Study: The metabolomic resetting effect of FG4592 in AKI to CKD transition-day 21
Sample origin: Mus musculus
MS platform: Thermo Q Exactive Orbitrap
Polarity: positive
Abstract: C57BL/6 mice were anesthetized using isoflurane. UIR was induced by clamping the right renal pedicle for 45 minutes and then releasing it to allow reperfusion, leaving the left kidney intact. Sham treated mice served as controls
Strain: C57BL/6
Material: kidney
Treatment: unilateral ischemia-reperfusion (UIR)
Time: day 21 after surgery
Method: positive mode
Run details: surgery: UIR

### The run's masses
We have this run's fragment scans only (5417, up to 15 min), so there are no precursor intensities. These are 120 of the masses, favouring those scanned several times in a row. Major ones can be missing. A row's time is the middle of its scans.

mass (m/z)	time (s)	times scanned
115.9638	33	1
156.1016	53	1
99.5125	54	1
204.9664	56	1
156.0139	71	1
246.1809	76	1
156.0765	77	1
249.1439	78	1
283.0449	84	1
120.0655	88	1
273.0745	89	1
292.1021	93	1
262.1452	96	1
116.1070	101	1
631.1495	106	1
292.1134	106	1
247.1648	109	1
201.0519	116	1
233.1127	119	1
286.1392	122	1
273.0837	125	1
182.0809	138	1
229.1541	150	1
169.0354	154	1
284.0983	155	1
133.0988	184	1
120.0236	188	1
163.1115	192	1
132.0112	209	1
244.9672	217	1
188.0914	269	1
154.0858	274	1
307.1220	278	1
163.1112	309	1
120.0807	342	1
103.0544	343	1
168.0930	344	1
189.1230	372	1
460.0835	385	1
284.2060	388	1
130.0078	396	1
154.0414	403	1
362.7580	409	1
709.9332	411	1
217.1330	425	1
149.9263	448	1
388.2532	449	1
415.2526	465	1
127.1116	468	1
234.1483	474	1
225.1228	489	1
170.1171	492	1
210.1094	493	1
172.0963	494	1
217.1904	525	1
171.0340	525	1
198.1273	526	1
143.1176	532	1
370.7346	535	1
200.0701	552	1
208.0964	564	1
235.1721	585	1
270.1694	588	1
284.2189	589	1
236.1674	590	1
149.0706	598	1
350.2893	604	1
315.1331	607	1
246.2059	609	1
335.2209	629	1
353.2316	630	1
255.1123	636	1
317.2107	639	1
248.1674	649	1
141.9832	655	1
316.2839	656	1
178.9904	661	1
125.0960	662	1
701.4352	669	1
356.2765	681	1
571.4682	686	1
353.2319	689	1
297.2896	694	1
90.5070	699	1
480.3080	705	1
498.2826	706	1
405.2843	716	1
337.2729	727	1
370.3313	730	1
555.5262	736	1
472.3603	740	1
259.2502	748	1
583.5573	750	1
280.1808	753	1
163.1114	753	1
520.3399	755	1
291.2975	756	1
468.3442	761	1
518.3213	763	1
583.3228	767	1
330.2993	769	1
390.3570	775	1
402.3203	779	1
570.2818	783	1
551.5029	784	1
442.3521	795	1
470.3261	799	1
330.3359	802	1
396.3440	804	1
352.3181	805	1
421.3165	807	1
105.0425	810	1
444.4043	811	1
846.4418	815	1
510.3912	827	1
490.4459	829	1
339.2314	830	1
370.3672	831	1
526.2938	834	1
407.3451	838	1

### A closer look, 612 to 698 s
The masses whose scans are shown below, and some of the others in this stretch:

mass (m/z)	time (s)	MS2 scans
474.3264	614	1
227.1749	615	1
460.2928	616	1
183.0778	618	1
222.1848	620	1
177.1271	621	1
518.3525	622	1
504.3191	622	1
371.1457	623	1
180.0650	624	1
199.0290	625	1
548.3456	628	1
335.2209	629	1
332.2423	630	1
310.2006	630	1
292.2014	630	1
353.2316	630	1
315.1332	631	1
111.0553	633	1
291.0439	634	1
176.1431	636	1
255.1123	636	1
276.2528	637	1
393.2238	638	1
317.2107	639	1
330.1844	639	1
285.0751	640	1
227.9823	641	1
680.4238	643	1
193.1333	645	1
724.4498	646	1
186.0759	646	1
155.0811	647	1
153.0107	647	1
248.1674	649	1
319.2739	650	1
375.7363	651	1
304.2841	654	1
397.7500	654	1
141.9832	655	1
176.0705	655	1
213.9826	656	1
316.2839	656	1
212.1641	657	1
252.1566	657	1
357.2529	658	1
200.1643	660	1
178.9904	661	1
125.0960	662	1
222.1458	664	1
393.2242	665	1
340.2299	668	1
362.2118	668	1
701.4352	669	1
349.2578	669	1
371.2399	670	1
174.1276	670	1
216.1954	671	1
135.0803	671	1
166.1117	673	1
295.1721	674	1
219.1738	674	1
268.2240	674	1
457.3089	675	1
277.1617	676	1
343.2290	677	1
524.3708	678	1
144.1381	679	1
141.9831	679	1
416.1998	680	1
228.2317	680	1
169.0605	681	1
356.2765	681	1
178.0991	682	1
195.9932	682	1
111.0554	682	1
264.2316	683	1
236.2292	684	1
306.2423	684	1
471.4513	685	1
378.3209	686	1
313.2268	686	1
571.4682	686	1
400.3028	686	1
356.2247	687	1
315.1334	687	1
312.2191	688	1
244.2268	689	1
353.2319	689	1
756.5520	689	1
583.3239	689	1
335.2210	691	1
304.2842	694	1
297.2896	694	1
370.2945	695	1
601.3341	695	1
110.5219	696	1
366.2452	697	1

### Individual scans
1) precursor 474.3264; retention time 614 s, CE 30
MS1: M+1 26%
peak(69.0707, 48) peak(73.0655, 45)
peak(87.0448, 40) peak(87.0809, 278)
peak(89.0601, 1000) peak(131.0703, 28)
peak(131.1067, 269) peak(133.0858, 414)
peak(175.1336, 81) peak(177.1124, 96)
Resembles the [M+NH4]+ spectrum of undecaethylene glycol (OCCOCCOCCOCCOCCOCCOCCOCCOCCOCCOCCO, m/z 520.3328); the precursor differs by -CH2O2. So [M+NH4]+ of C21H44O10. The scaffold is a hypothesis.
Assigned peaks: m/z 177.1124 C8H17O4+; m/z 175.1336 C9H19O3+; m/z 133.0858 C6H13O3+; m/z 131.1067 C7H15O2+; m/z 131.0703 C6H11O3+; m/z 89.0601 C4H9O2+; m/z 87.0809 C5H11O+; m/z 87.0448 C4H7O2+; m/z 73.0655 C4H9O+

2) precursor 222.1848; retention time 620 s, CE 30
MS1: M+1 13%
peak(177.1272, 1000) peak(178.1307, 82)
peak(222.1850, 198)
The ion is C14H24NO+.
Assigned peaks: m/z 222.1850 precursor; m/z 177.1272 C12H17O+

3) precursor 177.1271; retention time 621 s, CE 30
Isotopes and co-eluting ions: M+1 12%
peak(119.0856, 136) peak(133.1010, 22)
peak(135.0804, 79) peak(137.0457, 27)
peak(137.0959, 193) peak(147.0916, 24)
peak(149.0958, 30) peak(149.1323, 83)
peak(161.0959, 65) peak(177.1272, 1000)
The ion is C12H17O+.
Assigned peaks: m/z 177.1272 precursor; m/z 161.0959 C11H13O+; m/z 149.1323 C11H17+; m/z 149.0958 C10H13O+; m/z 137.0959 C9H13O+; m/z 135.0804 C9H11O+; m/z 133.1010 C10H13+; m/z 119.0856 C9H11+

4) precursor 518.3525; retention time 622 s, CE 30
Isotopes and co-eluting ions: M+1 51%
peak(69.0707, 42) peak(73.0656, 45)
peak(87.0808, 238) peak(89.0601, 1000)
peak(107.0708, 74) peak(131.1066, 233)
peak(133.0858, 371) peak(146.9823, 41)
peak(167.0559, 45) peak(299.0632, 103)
C23H52NO11+; most likely C23H48O11 as [M+NH4]+. No structure assigned. Class: Organooxygen compounds.
Chance of each structure for C23H48O11 [M+NH4]+: 0.22 CCCOCCOCCOCCOCCOCCOCCOCCOCCOCCOCCO; 0.18 CC(C)OCCOCCOCCOCCOCCOCCOCCOCCOCCOCCO; 0.60 not listed
Assigned peaks: m/z 167.0559 C5H11O6+; m/z 133.0858 C6H13O3+; m/z 131.1066 C7H15O2+; m/z 107.0708 C4H11O3+; m/z 89.0601 C4H9O2+; m/z 87.0808 C5H11O+; m/z 73.0656 C4H9O+; m/z 69.0707 C5H9+

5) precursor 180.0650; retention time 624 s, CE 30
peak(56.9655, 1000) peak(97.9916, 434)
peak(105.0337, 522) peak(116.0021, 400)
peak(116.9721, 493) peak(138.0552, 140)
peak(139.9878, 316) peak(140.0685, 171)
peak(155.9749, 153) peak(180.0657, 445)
Best ion formula, uncertain: C9H10NO3+. Much of the strong signal is not assigned to this ion. The spectrum may be mixed.

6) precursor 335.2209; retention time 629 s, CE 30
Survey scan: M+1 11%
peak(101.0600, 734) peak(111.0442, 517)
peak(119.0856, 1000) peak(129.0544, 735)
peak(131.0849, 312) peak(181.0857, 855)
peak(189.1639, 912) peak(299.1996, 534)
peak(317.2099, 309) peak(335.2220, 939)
The ion is C20H31O4+.
Assigned peaks: m/z 335.2220 precursor; m/z 189.1639 C14H21+; m/z 181.0857 C10H13O3+; m/z 131.0849 C10H11+; m/z 129.0544 C6H9O3+; m/z 119.0856 C9H11+; m/z 111.0442 C6H7O2+; m/z 101.0600 C5H9O2+

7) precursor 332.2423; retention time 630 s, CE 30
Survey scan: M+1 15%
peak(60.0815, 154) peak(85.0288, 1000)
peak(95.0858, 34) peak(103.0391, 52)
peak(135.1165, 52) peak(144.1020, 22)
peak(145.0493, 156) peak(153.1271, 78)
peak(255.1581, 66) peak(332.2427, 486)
acylcarnitine; CAR 10:0;O; C17H33NO5; [M+H]+.
Assigned peaks: m/z 332.2427 precursor; m/z 153.1271 C10H17O+; m/z 145.0493 C6H9O4+; m/z 135.1165 C10H15+; m/z 103.0391 C4H7O3+; m/z 85.0288 C4H5O2+; m/z 60.0815 C3H10N+

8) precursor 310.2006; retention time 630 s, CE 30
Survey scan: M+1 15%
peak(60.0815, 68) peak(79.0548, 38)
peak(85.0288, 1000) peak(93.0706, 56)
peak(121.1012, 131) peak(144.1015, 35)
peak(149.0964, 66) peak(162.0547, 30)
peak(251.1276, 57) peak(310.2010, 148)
Lipid: CAR 10:3 (C17H27NO4, [M+H]+).
Assigned peaks: m/z 310.2010 precursor; m/z 251.1276 C14H19O4+; m/z 149.0964 C10H13O+; m/z 121.1012 C9H13+; m/z 93.0706 C7H9+; m/z 85.0288 C4H5O2+; m/z 60.0815 C3H10N+

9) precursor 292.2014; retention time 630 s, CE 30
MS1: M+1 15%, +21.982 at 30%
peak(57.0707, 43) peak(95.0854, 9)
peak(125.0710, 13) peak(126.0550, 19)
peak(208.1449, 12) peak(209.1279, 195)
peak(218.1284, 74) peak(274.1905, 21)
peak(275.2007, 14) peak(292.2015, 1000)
C16H26N3O2+; most likely C16H25N3O2 as [M+H]+. No structure assigned. Class: Organonitrogen compounds.
Assigned peaks: m/z 292.2015 precursor; m/z 218.1284 C12H16N3O+; m/z 209.1279 C11H17N2O2+; m/z 208.1449 C11H18N3O+; m/z 126.0550 C6H8NO2+; m/z 125.0710 C6H9N2O+; m/z 95.0854 C7H11+; m/z 57.0707 C4H9+

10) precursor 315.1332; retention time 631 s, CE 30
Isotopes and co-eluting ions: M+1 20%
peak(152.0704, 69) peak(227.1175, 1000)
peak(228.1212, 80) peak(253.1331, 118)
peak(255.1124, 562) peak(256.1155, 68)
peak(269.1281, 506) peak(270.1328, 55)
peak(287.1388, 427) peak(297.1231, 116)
C17H19N2O4+; most likely C17H18N2O4 as [M+H]+. No structure assigned. Class: Tetrapyrroles and derivatives.
Chance of each structure for C17H18N2O4 [M+H]+: 0.27 C=CC1=C(C)C(=O)NC1=Cc1[nH]c(C=O)c(CCC(=O)O)c1C; 0.06 C=CC1=C(C)C(=Cc2[nH]c(C=O)c(CCC(=O)O)c2C)NC1=O; 0.67 not listed
Assigned peaks: m/z 297.1231 C17H17N2O3+; m/z 287.1388 C16H19N2O3+; m/z 269.1281 C16H17N2O2+; m/z 255.1124 C15H15N2O2+; m/z 253.1331 C16H17N2O+; m/z 227.1175 C14H15N2O+; m/z 152.0704 C8H10NO2+

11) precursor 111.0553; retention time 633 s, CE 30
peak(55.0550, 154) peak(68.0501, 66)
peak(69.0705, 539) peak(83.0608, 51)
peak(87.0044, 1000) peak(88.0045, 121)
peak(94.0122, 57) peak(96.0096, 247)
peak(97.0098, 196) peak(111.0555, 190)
Best ion formula, uncertain: C5H7N2O+. This ion alone may not settle the call. Much of the strong signal is not assigned to this ion. The spectrum may be mixed.

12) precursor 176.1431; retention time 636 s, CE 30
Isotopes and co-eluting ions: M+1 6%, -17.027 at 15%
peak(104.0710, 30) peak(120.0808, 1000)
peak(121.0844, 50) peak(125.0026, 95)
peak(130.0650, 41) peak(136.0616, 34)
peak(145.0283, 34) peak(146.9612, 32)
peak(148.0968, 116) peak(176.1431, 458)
Best ion formula, uncertain: C12H18N+. The call may need more than this one scan.
Assigned peaks: m/z 176.1431 precursor; m/z 120.0808 C8H10N+

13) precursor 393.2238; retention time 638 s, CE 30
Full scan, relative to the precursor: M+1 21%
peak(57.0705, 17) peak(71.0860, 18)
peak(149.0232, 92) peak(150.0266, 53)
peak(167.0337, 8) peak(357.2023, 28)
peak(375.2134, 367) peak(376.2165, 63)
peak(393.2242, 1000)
C20H34NaO6+; most likely C20H34O6 as [M+Na]+. No structure assigned.
Assigned peaks: m/z 393.2242 precursor; m/z 375.2134 C20H32NaO5+; m/z 149.0232 C8H5O3+; m/z 71.0860 C5H11+; m/z 57.0705 C4H9+

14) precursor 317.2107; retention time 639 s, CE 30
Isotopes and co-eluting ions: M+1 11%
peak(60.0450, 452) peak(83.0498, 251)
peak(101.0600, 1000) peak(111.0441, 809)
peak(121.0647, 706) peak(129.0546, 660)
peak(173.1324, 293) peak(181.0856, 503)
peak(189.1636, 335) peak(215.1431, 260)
The ion is C20H29O3+.
Assigned peaks: m/z 215.1431 C15H19O+; m/z 189.1636 C14H21+; m/z 181.0856 C10H13O3+; m/z 173.1324 C13H17+; m/z 129.0546 C6H9O3+; m/z 121.0647 C8H9O+; m/z 111.0441 C6H7O2+; m/z 101.0600 C5H9O2+; m/z 83.0498 C5H7O+

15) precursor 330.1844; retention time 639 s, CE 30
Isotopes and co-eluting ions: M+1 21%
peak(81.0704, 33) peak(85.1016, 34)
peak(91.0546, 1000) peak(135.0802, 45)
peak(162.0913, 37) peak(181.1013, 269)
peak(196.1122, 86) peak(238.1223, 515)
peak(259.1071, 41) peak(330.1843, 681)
The ion is best explained as C23H24NO+.
Assigned peaks: m/z 330.1843 precursor; m/z 238.1223 C16H16NO+; m/z 196.1122 C14H14N+; m/z 181.1013 C14H13+; m/z 135.0802 C9H11O+; m/z 91.0546 C7H7+

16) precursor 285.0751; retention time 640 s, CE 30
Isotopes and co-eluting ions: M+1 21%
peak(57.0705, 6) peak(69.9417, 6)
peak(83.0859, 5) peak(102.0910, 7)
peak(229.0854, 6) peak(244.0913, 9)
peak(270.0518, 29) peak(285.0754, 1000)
The ion is C16H13O5+. Class: Flavonoids.
Chance of each structure for C16H12O5 [M+H]+: 0.35 biochanin A, COc1ccc(-c2coc3cc(O)cc(O)c3c2=O)cc1; 0.03 Acacetin, COc1ccc(-c2cc(=O)c3c(O)cc(O)cc3o2)cc1; 0.62 not listed
Assigned peaks: m/z 285.0754 precursor; m/z 270.0518 C15H10O5+•; m/z 229.0854 C14H13O3+

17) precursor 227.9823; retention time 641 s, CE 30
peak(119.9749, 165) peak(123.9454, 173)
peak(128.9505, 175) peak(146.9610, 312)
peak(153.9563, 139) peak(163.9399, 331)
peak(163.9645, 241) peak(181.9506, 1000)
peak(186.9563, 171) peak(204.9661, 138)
Likely inorganic or metal-containing ion.

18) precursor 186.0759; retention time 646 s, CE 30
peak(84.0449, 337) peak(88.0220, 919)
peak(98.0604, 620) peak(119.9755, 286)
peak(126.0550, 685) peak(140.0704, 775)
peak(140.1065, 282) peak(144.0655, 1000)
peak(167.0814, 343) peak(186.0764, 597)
The ion is C8H12NO4+.
Assigned peaks: m/z 186.0764 precursor; m/z 144.0655 C6H10NO3+; m/z 140.0704 C7H10NO2+; m/z 126.0550 C6H8NO2+; m/z 98.0604 C5H8NO+; m/z 84.0449 C4H6NO+

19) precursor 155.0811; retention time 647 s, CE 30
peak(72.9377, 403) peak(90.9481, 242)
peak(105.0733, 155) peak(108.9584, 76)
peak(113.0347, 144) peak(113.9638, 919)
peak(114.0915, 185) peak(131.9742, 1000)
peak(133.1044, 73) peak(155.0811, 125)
Best ion formula, uncertain: C7H11N2O2+. This ion alone may not settle the call. Much of the strong signal is not assigned to this ion. The spectrum may be mixed.

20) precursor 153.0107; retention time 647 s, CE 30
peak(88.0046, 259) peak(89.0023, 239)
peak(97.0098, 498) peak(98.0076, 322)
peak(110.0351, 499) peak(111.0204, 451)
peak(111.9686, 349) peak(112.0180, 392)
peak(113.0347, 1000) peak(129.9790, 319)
Formula: undetermined. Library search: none. The spectrum may be mixed.

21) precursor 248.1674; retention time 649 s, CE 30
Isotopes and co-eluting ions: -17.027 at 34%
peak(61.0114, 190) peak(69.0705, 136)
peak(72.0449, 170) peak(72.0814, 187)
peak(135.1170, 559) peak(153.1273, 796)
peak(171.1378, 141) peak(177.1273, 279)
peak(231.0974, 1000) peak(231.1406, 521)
The ion is C12H26NO2S+. This ion alone may not settle the call.
Assigned peaks: m/z 171.1378 C10H19O2+; m/z 153.1273 C10H17O+; m/z 135.1170 C10H15+; m/z 69.0705 C5H9+; m/z 61.0114 C2H5S+

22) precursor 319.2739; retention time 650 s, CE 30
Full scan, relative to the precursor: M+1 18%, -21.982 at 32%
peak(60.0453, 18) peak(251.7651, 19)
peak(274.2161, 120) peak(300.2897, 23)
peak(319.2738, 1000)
Best ion formula, uncertain: C20H35N2O+.
Assigned peaks: m/z 319.2738 precursor; m/z 274.2161 C18H28NO+; m/z 60.0453 C2H6NO+

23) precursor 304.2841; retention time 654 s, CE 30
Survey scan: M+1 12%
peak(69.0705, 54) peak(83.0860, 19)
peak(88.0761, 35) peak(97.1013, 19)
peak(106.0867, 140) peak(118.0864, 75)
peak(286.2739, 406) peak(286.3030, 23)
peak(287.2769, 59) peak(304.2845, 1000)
C17H38NO3+; most likely C17H37NO3 as [M+H]+. No structure assigned. Class: Organonitrogen compounds.
Chance of each structure for C17H37NO3 [M+H]+: 0.14 CCCCCCCCCCCC(O)CN(CCO)CCO (in silico); 0.03 CCCCCCCCCC(O)CCCN(CCO)CCO (in silico); 0.83 not listed
Assigned peaks: m/z 304.2845 precursor; m/z 286.2739 C17H36NO2+; m/z 118.0864 C5H12NO2+; m/z 106.0867 C4H12NO2+; m/z 97.1013 C7H13+; m/z 88.0761 C4H10NO+; m/z 83.0860 C6H11+; m/z 69.0705 C5H9+

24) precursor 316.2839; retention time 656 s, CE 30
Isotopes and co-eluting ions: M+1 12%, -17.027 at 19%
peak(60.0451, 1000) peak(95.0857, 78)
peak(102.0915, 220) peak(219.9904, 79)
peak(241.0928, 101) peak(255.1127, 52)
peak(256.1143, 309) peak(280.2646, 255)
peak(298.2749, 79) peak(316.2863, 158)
The ion is C18H38NO3+.
Assigned peaks: m/z 316.2863 precursor; m/z 298.2749 C18H36NO2+; m/z 280.2646 C18H34NO+; m/z 102.0915 C5H12NO+; m/z 95.0857 C7H11+; m/z 60.0451 C2H6NO+

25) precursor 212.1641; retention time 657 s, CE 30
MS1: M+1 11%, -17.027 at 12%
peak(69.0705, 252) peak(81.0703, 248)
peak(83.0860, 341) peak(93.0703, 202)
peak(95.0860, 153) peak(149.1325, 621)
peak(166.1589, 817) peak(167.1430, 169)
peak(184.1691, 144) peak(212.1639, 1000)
The ion is C12H22NO2+.
Assigned peaks: m/z 212.1639 precursor; m/z 184.1691 C11H22NO+; m/z 167.1430 C11H19O+; m/z 166.1589 C11H20N+; m/z 149.1325 C11H17+; m/z 95.0860 C7H11+; m/z 93.0703 C7H9+; m/z 83.0860 C6H11+; m/z 81.0703 C6H9+; m/z 69.0705 C5H9+

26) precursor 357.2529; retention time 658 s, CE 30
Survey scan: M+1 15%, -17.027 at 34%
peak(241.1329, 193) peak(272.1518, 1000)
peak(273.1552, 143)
Ranked ion formulas (unconfirmed): C22H33N2O2+, score 0.22. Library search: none.

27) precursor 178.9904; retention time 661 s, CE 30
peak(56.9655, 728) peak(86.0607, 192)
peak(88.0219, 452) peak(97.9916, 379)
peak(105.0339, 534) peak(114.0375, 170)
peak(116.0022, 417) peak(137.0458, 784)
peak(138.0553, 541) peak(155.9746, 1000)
Formula: undetermined. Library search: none. The spectrum may be mixed.

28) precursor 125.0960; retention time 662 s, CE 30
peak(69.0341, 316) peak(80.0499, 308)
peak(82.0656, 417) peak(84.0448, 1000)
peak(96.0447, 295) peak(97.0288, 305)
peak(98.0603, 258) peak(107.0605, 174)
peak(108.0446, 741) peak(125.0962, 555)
Precursor loses C4H8 to 69.0341. Low-mass fragments fit 82.0656 C5H8N+, 80.0499 C5H6N+, 69.0341 C4H5O+. Formula: undetermined. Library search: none. The spectrum may be mixed.

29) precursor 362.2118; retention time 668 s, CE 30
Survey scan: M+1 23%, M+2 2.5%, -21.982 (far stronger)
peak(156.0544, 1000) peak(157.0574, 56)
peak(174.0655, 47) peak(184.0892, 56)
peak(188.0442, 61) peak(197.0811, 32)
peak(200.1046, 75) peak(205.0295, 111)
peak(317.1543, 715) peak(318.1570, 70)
C19H33NNaO2S+; most likely C19H33NO2S as [M+Na]+. No structure assigned. This ion alone may not settle the call.
Assigned peaks: m/z 317.1543 C17H26NaO2S+; m/z 205.0295 C9H10NaO2S+; m/z 200.1046 C11H15NNaO+

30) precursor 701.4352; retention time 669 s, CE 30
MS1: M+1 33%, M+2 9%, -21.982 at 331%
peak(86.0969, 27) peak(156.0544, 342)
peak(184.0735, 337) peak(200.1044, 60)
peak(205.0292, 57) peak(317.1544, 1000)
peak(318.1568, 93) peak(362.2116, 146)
Elutes with scan 29, and together they fit one molecule, C19H33NO2S, as [M+Na]+ there and [2M+Na]+ here. Without that clue: Ranked ion formulas (unconfirmed): C37H62N2NaO9+, score 0.09. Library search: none.

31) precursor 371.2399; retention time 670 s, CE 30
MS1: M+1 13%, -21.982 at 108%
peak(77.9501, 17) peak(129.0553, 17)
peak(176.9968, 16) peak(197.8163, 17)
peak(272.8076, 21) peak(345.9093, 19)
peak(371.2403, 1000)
The ion is C18H36NaO6+. This ion alone may not settle the call.

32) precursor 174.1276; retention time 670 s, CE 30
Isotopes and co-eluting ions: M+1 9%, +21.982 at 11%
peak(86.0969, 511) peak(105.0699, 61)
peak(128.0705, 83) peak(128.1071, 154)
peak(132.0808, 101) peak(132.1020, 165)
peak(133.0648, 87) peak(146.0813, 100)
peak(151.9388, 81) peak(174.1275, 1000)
Best ion formula, uncertain: C12H16N+.

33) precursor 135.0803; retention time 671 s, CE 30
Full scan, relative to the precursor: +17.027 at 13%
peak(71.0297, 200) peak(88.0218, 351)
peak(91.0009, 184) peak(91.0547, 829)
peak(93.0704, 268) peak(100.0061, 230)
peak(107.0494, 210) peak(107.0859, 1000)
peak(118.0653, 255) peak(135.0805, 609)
Precursor loses CO to 107.0859, C2H4 to 107.0494, C2H2O to 93.0704. Low-mass fragments fit 107.0859 C8H11+, 107.0494 C7H7O+, 93.0704 C7H9+, 91.0547 C7H7+. Formula: undetermined. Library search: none.

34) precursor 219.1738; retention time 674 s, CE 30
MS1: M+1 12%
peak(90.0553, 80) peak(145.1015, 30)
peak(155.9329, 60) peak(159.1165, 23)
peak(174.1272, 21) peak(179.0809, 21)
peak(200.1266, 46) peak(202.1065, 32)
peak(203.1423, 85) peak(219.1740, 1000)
Best ion formula, uncertain: C15H23O+. A better scan would help confirm this.

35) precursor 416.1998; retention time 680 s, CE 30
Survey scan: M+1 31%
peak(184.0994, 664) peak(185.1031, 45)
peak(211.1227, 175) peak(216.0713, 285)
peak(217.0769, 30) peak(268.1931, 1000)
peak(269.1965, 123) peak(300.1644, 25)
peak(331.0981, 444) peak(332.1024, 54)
Ranked ion formulas (unconfirmed): C22H30N3O3S+, score 0.59. Top candidate: [M+H]+ of C22H29N3O3S. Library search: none.

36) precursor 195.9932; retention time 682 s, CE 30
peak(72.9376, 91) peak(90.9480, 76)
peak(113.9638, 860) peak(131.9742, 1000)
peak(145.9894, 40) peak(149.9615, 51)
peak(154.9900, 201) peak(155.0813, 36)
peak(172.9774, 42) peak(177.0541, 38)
Likely inorganic or metal-containing ion. The spectrum may be mixed.

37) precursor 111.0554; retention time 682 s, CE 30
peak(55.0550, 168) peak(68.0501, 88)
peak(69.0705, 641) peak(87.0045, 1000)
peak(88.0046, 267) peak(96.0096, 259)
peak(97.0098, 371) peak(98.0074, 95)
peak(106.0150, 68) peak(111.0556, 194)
Best ion formula, uncertain: C5H7N2O+. This ion alone may not settle the call. Much of the strong signal is not assigned to this ion. The spectrum may be mixed.

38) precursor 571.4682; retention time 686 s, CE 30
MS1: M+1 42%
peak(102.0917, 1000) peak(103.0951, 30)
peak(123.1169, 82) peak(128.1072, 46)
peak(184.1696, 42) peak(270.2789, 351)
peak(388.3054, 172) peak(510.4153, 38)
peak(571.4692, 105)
Best ion formula, uncertain: C32H63N2O6+.
Assigned peaks: m/z 571.4692 precursor; m/z 388.3054 C21H42NO5+; m/z 270.2789 C17H36NO+; m/z 184.1696 C11H22NO+; m/z 128.1072 C7H14NO+; m/z 123.1169 C9H15+; m/z 102.0917 C5H12NO+

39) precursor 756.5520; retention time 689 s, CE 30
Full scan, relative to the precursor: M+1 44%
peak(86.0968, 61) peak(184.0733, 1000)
C42H79NO8P+; most likely C42H78NO8P as [M+H]+. No structure assigned. Class: Glycerophospholipids.
Assigned peaks: m/z 184.0733 C5H15NO4P+; m/z 86.0968 C5H12N+

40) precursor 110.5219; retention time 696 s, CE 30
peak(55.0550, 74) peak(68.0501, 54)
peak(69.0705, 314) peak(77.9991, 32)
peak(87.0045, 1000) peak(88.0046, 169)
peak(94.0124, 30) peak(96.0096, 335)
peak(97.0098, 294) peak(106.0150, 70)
Formula: undetermined. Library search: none. The spectrum may be mixed.

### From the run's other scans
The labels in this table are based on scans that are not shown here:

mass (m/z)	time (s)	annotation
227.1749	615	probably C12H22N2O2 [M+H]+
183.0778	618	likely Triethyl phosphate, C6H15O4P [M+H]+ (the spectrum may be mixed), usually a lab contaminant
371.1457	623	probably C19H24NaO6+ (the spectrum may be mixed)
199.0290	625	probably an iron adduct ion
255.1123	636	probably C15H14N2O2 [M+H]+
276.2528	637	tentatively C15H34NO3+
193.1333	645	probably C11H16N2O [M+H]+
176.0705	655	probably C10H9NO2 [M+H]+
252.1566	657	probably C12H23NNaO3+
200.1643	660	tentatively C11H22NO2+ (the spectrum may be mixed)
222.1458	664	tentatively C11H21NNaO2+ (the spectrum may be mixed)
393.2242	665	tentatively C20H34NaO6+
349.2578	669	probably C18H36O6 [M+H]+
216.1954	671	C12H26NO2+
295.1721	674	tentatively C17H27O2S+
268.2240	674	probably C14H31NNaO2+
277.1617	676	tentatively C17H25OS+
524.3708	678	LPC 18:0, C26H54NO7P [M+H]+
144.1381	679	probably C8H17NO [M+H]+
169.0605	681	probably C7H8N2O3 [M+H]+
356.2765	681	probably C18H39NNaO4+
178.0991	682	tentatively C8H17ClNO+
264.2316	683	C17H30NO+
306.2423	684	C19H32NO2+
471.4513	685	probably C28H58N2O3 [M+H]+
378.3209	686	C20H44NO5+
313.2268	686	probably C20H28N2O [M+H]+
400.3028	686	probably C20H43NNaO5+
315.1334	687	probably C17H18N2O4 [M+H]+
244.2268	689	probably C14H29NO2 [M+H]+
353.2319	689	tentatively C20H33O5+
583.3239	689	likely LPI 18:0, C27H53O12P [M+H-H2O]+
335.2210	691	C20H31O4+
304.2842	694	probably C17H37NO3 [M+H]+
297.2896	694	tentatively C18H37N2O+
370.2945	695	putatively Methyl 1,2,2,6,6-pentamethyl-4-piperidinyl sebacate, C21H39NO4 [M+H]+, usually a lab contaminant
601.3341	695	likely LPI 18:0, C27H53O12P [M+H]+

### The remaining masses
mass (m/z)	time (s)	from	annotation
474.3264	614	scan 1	probably C21H44O10 [M+NH4]+
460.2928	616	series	likely a PEG-type polymer or detergent, in a series with steps of C2H4O
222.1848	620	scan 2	C14H24NO+
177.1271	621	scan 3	C12H17O+
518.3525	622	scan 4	probably C23H48O11 [M+NH4]+
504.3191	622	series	likely a PEG-type polymer or detergent, in a series with steps of C2H4O
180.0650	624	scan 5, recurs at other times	tentatively C9H10NO3+ (the spectrum may be mixed) (perhaps background, or a peak's tail)
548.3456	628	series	likely a PEG-type polymer or detergent, in a series with steps of C2H4O
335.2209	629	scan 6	C20H31O4+
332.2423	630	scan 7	CAR 10:0;O, C17H33NO5 [M+H]+
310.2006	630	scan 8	CAR 10:3, C17H27NO4 [M+H]+
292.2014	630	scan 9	probably C16H25N3O2 [M+H]+
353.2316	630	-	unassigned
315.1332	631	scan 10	probably C17H18N2O4 [M+H]+
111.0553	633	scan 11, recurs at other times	tentatively C5H7N2O+ (the spectrum may be mixed) (perhaps background, or a peak's tail)
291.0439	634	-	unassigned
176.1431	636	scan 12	tentatively C12H18N+
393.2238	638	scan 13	probably C20H34O6 [M+Na]+
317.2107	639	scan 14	C20H29O3+
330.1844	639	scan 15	C23H24NO+
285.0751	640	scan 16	C16H13O5+
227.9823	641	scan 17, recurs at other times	probably an inorganic or metal-containing ion (perhaps background, or a peak's tail)
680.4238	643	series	likely a PEG-type polymer or detergent, in a series with steps of C2H4O
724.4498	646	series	likely a PEG-type polymer or detergent, in a series with steps of C2H4O
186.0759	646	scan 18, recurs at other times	C8H12NO4+ (perhaps background, or a peak's tail)
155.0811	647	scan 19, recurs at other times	tentatively C7H11N2O2+ (the spectrum may be mixed) (perhaps background, or a peak's tail)
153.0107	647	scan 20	unassigned
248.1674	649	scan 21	probably C12H26NO2S+
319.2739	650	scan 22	tentatively C20H35N2O+
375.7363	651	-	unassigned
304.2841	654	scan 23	probably C17H37NO3 [M+H]+
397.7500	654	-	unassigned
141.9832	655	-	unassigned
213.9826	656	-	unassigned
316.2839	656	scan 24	C18H38NO3+
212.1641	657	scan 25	C12H22NO2+
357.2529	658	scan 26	unassigned
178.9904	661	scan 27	unassigned
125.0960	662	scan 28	unassigned
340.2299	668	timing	probably [M+H]+ of the molecule that gives 362.2118 (C19H33NO2S)
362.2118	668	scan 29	probably C19H33NO2S [M+Na]+
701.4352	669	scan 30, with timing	probably [2M+Na]+ of the molecule that gives 362.2118 (C19H33NO2S)
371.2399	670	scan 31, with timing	probably [M+Na]+ of the molecule that gives 349.2578 (C18H36O6)
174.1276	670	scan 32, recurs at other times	tentatively C12H16N+ (perhaps background, or a peak's tail)
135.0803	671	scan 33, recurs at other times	unassigned (perhaps background, or a peak's tail)
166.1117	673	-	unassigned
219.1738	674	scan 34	tentatively C15H23O+
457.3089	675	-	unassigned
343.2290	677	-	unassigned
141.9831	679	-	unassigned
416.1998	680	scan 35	unassigned
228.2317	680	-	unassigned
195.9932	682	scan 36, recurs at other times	probably an inorganic or metal-containing ion (perhaps background, or a peak's tail)
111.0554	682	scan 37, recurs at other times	tentatively C5H7N2O+ (the spectrum may be mixed) (perhaps background, or a peak's tail)
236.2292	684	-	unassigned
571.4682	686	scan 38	tentatively C32H63N2O6+
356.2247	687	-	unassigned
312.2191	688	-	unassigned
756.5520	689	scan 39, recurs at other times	probably C42H78NO8P [M+H]+ (perhaps background, or a peak's tail)
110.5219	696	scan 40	unassigned
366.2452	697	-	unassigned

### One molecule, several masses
- At 668 s, 3 masses probably come from one molecule, C19H33NO2S: 362.2118 [M+Na]+, 340.2299 [M+H]+ and 701.4352 [2M+Na]+.
- At 669 s, 2 masses probably come from one molecule, C18H36O6: 349.2578 [M+H]+ and 371.2399 [M+Na]+.